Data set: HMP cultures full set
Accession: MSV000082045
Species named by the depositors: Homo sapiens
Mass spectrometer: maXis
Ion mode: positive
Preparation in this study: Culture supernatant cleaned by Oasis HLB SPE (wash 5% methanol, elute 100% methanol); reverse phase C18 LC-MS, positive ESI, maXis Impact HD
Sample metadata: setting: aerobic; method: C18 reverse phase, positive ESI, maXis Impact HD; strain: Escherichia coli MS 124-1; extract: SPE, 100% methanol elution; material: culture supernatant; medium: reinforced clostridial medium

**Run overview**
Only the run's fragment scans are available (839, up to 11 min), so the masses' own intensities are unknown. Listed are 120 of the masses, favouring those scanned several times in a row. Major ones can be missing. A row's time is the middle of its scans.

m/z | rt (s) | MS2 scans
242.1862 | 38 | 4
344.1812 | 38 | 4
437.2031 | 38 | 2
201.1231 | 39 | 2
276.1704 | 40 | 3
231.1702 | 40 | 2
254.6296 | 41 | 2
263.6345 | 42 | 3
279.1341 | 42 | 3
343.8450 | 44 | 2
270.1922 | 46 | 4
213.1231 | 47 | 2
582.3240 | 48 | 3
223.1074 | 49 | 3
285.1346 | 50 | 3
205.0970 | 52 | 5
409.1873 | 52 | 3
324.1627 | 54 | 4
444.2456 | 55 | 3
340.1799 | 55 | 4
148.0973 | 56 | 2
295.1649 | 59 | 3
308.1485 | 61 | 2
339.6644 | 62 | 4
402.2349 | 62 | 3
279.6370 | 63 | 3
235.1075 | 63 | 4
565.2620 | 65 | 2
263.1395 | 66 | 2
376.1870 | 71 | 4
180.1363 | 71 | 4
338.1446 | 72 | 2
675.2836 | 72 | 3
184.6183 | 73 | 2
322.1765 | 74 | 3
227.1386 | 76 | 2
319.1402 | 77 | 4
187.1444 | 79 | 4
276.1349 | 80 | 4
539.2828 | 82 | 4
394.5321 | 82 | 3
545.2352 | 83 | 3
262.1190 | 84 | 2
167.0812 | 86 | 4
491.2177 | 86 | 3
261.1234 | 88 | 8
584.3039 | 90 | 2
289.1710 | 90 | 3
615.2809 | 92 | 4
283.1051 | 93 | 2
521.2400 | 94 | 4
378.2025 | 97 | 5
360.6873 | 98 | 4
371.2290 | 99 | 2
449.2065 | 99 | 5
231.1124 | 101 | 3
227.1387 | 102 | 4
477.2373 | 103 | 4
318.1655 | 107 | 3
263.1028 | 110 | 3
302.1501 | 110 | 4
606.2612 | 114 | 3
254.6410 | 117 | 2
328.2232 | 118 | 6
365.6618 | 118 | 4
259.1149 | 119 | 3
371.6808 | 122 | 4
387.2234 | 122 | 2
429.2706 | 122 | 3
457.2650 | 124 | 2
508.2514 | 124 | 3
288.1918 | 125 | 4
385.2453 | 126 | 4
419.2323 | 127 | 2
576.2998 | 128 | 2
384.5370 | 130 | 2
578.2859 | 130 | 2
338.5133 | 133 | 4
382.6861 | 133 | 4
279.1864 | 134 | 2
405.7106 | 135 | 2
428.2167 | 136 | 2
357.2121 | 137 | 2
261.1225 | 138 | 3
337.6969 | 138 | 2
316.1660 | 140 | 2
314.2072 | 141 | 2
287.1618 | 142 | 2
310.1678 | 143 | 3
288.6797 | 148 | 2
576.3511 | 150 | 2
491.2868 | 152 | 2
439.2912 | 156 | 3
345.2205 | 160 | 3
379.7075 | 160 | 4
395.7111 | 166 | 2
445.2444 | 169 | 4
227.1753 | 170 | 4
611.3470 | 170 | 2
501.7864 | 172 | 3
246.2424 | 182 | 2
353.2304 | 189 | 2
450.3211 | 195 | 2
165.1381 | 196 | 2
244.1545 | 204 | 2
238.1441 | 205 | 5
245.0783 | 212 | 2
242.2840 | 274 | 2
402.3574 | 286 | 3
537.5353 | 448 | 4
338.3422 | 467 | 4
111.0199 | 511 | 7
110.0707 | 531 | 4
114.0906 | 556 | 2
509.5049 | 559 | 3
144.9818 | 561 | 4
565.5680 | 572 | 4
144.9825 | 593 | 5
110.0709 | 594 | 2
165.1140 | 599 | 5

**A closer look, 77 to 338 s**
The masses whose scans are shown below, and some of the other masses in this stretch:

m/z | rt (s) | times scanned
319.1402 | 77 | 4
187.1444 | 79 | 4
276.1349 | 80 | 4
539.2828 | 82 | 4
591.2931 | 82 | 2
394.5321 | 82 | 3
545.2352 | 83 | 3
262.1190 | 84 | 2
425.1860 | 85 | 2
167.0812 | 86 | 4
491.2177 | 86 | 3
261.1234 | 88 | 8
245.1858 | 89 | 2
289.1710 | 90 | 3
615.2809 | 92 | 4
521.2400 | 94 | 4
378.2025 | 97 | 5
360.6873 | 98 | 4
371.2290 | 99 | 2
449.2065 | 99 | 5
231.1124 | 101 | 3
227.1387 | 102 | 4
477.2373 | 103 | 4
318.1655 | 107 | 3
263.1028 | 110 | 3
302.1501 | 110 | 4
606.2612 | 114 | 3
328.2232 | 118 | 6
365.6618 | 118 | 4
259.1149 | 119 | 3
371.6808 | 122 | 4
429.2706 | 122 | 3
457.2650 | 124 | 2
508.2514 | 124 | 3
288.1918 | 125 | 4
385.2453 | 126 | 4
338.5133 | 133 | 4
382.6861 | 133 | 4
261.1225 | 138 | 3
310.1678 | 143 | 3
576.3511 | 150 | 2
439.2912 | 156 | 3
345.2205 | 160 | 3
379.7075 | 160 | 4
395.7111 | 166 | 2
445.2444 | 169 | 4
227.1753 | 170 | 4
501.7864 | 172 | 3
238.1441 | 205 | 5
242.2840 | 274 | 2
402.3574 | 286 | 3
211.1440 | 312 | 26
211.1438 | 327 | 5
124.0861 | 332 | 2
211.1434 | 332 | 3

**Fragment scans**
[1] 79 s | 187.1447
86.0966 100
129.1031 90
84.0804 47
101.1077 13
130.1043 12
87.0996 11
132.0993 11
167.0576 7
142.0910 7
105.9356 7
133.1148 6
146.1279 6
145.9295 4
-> Likely formula C9H18N2O2 ([M+H]+, ion C9H19N2O2+).
Fragment ions:
- 84.0804 C5H10N+ loss of C4H9NO2
- 86.0966 C5H12N+ loss of C4H7NO2
- 101.1077 C5H13N2+ loss of C4H6O2
- 129.1031 C6H13N2O+ loss of C3H6O

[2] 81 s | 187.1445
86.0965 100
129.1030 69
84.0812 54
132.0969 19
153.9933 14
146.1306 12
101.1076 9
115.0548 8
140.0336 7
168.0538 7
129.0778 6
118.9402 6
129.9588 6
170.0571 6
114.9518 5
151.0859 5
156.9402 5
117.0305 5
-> Likely formula C9H18N2O2 ([M+H]+, ion C9H19N2O2+). A better scan would help confirm this.
Fragment ions:
- 84.0812 C5H10N+ loss of C4H9NO2
- 86.0965 C5H12N+ loss of C4H7NO2
- 101.1076 C5H13N2+ loss of C4H6O2
- 129.1030 C6H13N2O+ loss of C3H6O

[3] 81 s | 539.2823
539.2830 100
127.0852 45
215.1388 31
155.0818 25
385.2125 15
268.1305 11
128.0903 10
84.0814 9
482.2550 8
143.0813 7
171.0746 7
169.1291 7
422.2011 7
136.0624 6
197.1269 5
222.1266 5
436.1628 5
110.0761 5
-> Likely formula C24H38N6O8 ([M+H]+, ion C24H39N6O8+). Class: Polypeptides. A better scan would help confirm this.
Ranked candidates for C24H38N6O8 [M+H]+:
- 18% CC(C)C(NC(=O)C1CCCN1C(=O)CNC(=O)C1CC(O)CN1C(=O)C1CCCN1C(=O)CN)C(=O)O (in silico)
- 82% something else
Fragment ions:
- 84.0814 C5H10N+
- 143.0813 C6H11N2O2+
- 155.0818 C7H11N2O2+
- 197.1269 C10H17N2O2+
- 215.1388 C10H19N2O3+
- 222.1266 C16H16N+
- 385.2125 C22H29N2O4+ loss of C2H10N4O4
- 422.2011 C19H28N5O6+ loss of C5H11NO2
- 539.2830 precursor

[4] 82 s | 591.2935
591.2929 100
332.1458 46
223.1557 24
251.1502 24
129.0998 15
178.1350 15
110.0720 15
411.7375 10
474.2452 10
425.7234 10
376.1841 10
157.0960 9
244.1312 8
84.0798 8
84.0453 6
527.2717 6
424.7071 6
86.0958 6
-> By mass alone: 86.0958 C5H12N+, 84.0798 C5H10N+, 84.0453 C4H6NO+.

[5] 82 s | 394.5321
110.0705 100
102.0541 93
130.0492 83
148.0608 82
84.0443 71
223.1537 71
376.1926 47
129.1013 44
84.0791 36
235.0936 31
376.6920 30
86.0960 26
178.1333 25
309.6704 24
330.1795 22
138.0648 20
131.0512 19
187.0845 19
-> By mass alone: 130.0492 C5H8NO3+, 102.0541 C4H8NO2+, 86.0960 C5H12N+, 84.0443 C4H6NO+.

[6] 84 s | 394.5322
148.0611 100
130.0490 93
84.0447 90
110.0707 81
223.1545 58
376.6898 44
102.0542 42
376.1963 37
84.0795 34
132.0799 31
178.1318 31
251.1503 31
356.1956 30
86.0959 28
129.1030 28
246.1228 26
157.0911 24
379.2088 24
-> By mass alone: 132.0799 C9H10N+, 129.1030 C6H13N2O+, 102.0542 C4H8NO2+, 86.0959 C5H12N+, 84.0795 C5H10N+, 84.0447 C4H6NO+.

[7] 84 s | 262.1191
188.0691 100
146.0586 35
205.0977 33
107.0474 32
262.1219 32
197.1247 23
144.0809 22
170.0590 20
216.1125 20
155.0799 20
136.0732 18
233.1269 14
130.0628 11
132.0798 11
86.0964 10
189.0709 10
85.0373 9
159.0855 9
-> [M+H]+ of C13H15N3O3; a weak lead is Glycyl-tryptophan, NCC(=O)NC(Cc1c[nH]c2ccccc12)C(=O)O or something close to it. Class: Carboxylic acids and derivatives.
Fragment ions:
- 86.0964 C5H12N+ loss of C8H4N2O3
- 107.0474 C5H5N3+•
- 132.0798 C9H10N+ loss of C4H6N2O3
- 144.0809 C10H10N+ loss of C3H6N2O3
- 146.0586 C9H8NO+ loss of C4H8N2O2
- 155.0799 C7H11N2O2+ loss of C6H5NO
- 170.0590 C11H8NO+ loss of C2H8N2O2
- 188.0691 C11H10NO2+ loss of C2H6N2O
- 205.0977 C11H13N2O2+ loss of C2H3NO
- 216.1125 C12H14N3O+ loss of CH2O2

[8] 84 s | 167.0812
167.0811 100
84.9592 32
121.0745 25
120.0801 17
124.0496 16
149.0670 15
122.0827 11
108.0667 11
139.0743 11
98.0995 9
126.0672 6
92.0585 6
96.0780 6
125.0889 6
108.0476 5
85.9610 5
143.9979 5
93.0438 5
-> Tentative composition C8H11N2O2+. Possibly formed in the source.

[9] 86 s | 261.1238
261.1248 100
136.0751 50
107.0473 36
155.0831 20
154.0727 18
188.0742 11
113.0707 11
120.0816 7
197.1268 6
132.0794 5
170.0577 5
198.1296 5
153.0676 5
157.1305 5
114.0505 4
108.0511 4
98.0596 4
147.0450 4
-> [M+H]+ of C14H16N2O3; a weak lead is cyclo(tyrosyl-prolyl), O=C1NC(Cc2ccc(O)cc2)C(=O)N2CCCC12 or something close to it. A better scan would help confirm this.
Fragment ions:
- 98.0596 C5H8NO+ loss of C9H9NO2
- 113.0707 C5H9N2O+ loss of C9H8O2
- 132.0794 C9H10N+ loss of C5H7NO3
- 136.0751 C8H10NO+ loss of C6H7NO2
- 154.0727 C7H10N2O2+•
- 261.1248 precursor

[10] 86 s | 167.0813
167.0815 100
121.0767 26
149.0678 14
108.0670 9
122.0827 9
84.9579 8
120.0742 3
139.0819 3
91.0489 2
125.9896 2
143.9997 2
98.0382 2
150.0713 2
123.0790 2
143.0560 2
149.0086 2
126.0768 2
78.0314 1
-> Likely formula C8H10N2O2 ([M+H]+, ion C8H11N2O2+). A better scan would help confirm this.
Fragment ions:
- 91.0489 C2H7N2O2+ loss of C6H4
- 108.0670 C6H8N2+•
- 121.0767 C7H9N2+ loss of CH2O2
- 167.0815 precursor

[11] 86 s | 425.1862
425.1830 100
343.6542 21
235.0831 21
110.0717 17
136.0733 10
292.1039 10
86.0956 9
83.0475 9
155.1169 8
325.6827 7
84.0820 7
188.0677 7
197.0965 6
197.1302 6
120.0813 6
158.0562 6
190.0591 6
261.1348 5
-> By mass alone: 86.0956 C5H12N+.

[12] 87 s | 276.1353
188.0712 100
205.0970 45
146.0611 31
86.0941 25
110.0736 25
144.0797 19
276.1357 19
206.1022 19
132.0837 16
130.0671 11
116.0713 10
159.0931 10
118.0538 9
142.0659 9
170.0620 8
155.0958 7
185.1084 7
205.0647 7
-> Likely formula C14H17N3O3 ([M+H]+, ion C14H18N3O3+). A better scan would help confirm this.
Ranked candidates for C14H17N3O3 [M+H]+:
- 37% Alanyl-tryptophan, CC(N)C(=O)NC(Cc1c[nH]c2ccccc12)C(=O)O
- 5% tryptophylalanine, CC(NC(=O)C(N)Cc1c[nH]c2ccccc12)C(=O)O
- 58% something else
Fragment ions:
- 116.0713 C5H10NO2+ loss of C9H8N2O
- 142.0659 C10H8N+ loss of C4H10N2O3
- 144.0797 C10H10N+ loss of C4H8N2O3
- 188.0712 C11H10NO2+ loss of C3H8N2O
- 205.0970 C11H13N2O2+ loss of C3H5NO
- 276.1357 precursor

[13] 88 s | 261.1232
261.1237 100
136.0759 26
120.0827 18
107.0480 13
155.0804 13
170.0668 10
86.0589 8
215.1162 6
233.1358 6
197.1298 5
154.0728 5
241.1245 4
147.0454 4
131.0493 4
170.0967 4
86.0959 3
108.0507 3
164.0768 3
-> [M+H]+ of C14H16N2O3; a weak lead is cyclo(tyrosyl-prolyl), O=C1NC(Cc2ccc(O)cc2)C(=O)N2CCCC12 or something close to it. Class: Carboxylic acids and derivatives.
Fragment ions:
- 86.0589 C4H8NO+ loss of C10H9NO2
- 86.0959 C5H12N+ loss of C9H5NO3
- 107.0480 C7H7O+ loss of C7H10N2O2
- 131.0493 C9H7O+ loss of C5H10N2O2
- 136.0759 C8H10NO+ loss of C6H7NO2
- 154.0728 C7H10N2O2+•
- 155.0804 C7H11N2O2+ loss of C7H6O
- 170.0668 C7H10N2O3+•
- 170.0967 C12H12N+ loss of C2H5NO3
- 215.1162 C13H15N2O+ loss of CH2O2
- 261.1237 precursor

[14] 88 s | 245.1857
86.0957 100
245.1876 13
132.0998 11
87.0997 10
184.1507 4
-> Likely formula C12H24N2O3 ([M+H]+, ion C12H25N2O3+). A better scan would help confirm this.
Ranked candidates for C12H24N2O3 [M+H]+:
- 9% Leucylleucine, CC(C)CC(N)C(=O)NC(CC(C)C)C(=O)O
- 8% H-Leu-Ile-OH, CCC(C)C(NC(=O)C(N)CC(C)C)C(=O)O
- 3% H-Ile-Leu-OH, CCC(C)C(N)C(=O)NC(CC(C)C)C(=O)O
- 80% something else
Fragment ions:
- 86.0957 C5H12N+ loss of C7H13NO3
- 245.1876 precursor

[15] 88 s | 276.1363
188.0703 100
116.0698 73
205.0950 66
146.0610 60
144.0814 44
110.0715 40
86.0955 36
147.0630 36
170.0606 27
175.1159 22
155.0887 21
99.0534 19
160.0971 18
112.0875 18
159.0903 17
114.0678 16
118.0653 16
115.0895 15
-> Likely formula C14H17N3O3 ([M+H]+, ion C14H18N3O3+). A better scan would help confirm this.
Ranked candidates for C14H17N3O3 [M+H]+:
- 33% Alanyl-tryptophan, CC(N)C(=O)NC(Cc1c[nH]c2ccccc12)C(=O)O
- 5% tryptophylalanine, CC(NC(=O)C(N)Cc1c[nH]c2ccccc12)C(=O)O
- 62% something else
Fragment ions:
- 86.0955 C5H12N+ loss of C9H6N2O3
- 110.0715 C5H8N3+ loss of C9H10O3
- 112.0875 C5H10N3+ loss of C9H8O3
- 116.0698 C5H10NO2+ loss of C9H8N2O
- 118.0653 C8H8N+ loss of C6H10N2O3
- 144.0814 C10H10N+ loss of C4H8N2O3
- 159.0903 C10H11N2+ loss of C4H7NO3
- 160.0971 C7H14NO3+ loss of C7H4N2
- 170.0606 C11H8NO+ loss of C3H10N2O2
- 188.0703 C11H10NO2+ loss of C3H8N2O
- 205.0950 C11H13N2O2+ loss of C3H5NO

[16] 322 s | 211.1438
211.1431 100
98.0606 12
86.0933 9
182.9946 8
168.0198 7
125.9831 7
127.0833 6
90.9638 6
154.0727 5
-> Likely formula C11H18N2O2 ([M+H]+, ion C11H19N2O2+).

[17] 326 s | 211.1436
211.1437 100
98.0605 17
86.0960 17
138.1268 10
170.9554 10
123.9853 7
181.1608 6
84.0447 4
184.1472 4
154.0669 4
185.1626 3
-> Likely formula C11H18N2O2 ([M+H]+, ion C11H19N2O2+).
Fragment ions:
- 84.0447 C4H6NO+ loss of C7H13NO
- 86.0960 C5H12N+ loss of C6H7NO2
- 98.0605 C5H8NO+ loss of C6H11NO
- 138.1268 C9H16N+ loss of C2H3NO2
- 211.1437 precursor

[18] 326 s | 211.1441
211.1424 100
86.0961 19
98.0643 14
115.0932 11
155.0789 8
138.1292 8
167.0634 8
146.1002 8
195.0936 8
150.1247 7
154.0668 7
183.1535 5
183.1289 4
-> Likely formula C11H18N2O2 ([M+H]+, ion C11H19N2O2+).

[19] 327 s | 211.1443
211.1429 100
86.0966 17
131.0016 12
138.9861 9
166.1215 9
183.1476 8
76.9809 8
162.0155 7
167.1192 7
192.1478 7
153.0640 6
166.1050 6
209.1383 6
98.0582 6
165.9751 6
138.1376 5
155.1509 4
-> Likely formula C11H18N2O2 ([M+H]+, ion C11H19N2O2+).

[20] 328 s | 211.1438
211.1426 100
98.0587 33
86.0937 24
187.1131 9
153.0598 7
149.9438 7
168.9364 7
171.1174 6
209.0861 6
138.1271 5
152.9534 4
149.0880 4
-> Likely formula C11H18N2O2 ([M+H]+, ion C11H19N2O2+).

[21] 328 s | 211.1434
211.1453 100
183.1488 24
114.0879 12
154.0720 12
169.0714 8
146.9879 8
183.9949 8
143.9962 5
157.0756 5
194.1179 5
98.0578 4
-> [M+H]+ of C11H18N2O2; a weak lead is Cyclo(proline-leucine), CC(C)CC1NC(=O)C2CCCN2C1=O or something close to it.

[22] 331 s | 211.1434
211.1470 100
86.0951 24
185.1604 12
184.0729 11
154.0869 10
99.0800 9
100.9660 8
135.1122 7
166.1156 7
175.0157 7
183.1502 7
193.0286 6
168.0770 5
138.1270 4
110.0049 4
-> By mass alone: 154.0869 C8H12NO2+, 138.1270 C9H16N+, 86.0951 C5H12N+.

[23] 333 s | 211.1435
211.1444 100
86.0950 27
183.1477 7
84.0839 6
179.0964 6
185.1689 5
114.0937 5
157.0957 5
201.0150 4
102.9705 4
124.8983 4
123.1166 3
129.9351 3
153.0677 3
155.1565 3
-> Likely formula C11H18N2O2 ([M+H]+, ion C11H19N2O2+).
Ranked candidates for C11H18N2O2 [M+H]+:
- 21% Cyclo(proline-leucine), CC(C)CC1NC(=O)C2CCCN2C1=O
- 79% something else
Fragment ions:
- 86.0950 C5H12N+ loss of C6H7NO2
- 123.1166 C9H15+ loss of C2H4N2O2
- 157.0957 C7H13N2O2+ loss of C4H6
- 183.1477 C10H19N2O+ loss of CO
- 211.1444 precursor

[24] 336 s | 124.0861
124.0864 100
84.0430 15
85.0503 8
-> Tentative composition C6H10N3+. A better scan would help confirm this.

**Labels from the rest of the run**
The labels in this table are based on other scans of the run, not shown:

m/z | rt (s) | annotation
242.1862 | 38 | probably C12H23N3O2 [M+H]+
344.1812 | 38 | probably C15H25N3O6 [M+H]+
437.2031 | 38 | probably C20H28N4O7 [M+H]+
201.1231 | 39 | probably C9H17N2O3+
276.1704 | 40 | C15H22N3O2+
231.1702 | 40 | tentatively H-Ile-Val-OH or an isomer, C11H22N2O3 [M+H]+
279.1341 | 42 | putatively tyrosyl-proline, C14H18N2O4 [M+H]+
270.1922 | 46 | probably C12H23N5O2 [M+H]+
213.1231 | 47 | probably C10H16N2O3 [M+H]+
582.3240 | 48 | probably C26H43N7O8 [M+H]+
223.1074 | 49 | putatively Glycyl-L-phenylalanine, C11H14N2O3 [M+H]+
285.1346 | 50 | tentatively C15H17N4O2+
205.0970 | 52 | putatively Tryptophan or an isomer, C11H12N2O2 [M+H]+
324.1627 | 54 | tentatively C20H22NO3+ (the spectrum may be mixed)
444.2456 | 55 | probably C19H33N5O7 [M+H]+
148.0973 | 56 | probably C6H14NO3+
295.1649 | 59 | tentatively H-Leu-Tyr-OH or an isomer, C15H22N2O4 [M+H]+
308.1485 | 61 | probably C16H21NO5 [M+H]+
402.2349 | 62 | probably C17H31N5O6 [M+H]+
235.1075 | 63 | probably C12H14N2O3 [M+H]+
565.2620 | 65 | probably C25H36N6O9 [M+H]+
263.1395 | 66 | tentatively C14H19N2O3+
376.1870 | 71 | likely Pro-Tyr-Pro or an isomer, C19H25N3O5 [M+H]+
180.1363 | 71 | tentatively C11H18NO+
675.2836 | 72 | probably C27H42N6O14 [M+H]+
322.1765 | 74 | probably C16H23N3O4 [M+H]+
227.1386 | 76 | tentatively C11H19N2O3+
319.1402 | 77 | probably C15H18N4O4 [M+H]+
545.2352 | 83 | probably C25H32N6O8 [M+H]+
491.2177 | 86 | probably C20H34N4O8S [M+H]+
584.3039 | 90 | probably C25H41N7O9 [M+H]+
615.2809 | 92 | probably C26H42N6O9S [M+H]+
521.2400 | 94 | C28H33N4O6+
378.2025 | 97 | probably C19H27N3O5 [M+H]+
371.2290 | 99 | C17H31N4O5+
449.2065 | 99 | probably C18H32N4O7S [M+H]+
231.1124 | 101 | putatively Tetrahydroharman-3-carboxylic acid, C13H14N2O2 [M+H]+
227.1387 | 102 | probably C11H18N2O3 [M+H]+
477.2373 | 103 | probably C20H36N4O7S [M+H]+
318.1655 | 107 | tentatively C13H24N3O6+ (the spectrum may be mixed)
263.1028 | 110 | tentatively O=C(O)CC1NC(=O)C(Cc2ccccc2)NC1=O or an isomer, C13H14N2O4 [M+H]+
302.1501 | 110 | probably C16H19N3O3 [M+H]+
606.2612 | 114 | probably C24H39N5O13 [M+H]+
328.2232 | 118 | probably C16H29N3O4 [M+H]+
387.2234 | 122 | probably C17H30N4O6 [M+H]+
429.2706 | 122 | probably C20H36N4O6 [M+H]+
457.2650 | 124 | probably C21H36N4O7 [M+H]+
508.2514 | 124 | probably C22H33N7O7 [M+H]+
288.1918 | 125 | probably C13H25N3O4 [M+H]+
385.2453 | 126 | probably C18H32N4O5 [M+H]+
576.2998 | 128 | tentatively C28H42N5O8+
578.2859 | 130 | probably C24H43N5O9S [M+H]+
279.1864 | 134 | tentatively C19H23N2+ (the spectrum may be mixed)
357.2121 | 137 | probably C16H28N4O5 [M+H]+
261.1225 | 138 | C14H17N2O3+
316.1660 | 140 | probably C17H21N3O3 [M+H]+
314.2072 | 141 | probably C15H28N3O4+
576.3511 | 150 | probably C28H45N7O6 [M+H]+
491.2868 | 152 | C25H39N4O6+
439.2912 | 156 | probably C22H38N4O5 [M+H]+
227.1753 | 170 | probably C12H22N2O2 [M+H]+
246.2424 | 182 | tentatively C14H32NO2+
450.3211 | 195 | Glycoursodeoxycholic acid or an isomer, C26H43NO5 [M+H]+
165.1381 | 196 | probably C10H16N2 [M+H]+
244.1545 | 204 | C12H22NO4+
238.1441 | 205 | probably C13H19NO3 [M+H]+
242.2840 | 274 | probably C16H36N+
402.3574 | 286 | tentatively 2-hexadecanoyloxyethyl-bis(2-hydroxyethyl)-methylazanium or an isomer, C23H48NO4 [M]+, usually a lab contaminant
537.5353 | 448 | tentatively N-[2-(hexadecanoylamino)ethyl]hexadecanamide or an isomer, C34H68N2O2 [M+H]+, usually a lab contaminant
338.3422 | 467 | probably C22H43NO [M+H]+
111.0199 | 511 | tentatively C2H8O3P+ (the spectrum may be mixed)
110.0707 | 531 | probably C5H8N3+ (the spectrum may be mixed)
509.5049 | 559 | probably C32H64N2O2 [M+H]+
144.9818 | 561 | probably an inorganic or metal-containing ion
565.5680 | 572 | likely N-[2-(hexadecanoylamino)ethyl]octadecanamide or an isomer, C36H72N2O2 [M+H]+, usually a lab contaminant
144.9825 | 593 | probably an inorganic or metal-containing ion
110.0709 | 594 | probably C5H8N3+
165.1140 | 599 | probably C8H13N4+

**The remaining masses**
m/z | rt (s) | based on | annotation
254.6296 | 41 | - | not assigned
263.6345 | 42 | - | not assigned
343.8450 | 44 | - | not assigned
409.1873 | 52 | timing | probably [2M+H]+ of the molecule that gives 205.0970 (putatively Tryptophan or an isomer)
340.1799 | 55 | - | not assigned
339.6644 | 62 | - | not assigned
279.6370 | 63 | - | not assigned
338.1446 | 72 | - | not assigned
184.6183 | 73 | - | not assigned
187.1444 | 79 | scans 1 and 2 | probably C9H18N2O2 [M+H]+
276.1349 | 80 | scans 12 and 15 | probably C14H17N3O3 [M+H]+
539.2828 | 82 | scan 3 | probably C24H38N6O8 [M+H]+
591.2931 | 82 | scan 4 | not assigned
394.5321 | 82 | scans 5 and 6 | not assigned
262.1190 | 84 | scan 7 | tentatively Glycyl-tryptophan or an isomer, C13H15N3O3 [M+H]+
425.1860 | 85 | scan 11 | not assigned
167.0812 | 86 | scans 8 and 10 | probably C8H10N2O2 [M+H]+
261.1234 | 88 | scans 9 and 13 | tentatively cyclo(tyrosyl-prolyl) or an isomer, C14H16N2O3 [M+H]+
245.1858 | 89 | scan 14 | probably C12H24N2O3 [M+H]+
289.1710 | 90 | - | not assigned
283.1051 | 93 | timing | probably [M+Na]+ of the molecule that gives 261.1234 (tentatively cyclo(tyrosyl-prolyl) or an isomer)
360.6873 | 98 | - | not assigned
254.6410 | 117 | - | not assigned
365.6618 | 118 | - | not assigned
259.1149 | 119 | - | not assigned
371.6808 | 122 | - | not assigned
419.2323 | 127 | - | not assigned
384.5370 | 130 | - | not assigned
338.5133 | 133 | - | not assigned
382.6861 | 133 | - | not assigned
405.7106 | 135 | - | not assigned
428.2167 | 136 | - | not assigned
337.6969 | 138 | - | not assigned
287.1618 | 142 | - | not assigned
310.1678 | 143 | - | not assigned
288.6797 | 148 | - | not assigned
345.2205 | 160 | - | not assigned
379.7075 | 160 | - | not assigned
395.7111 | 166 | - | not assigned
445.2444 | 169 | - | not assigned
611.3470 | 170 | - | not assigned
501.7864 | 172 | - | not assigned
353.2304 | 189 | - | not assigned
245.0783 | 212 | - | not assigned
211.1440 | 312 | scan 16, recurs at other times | probably C11H18N2O2 [M+H]+ (perhaps background, or a peak's tail)
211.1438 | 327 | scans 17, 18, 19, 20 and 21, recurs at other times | tentatively Cyclo(proline-leucine) or an isomer, C11H18N2O2 [M+H]+ (perhaps background, or a peak's tail)
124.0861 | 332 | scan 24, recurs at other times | tentatively C6H10N3+ (perhaps background, or a peak's tail)
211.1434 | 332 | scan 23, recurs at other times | probably C11H18N2O2 [M+H]+ (perhaps background, or a peak's tail)
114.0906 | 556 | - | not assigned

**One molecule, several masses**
- At 52 s, 2 masses probably come from one molecule, putatively Tryptophan or an isomer (C11H12N2O2): 205.0970 [M+H]+ and 409.1873 [2M+H]+.
- At 88 s, 2 masses probably come from one molecule, tentatively cyclo(tyrosyl-prolyl) or an isomer (C14H16N2O3): 261.1234 [M+H]+ and 283.1051 [M+Na]+.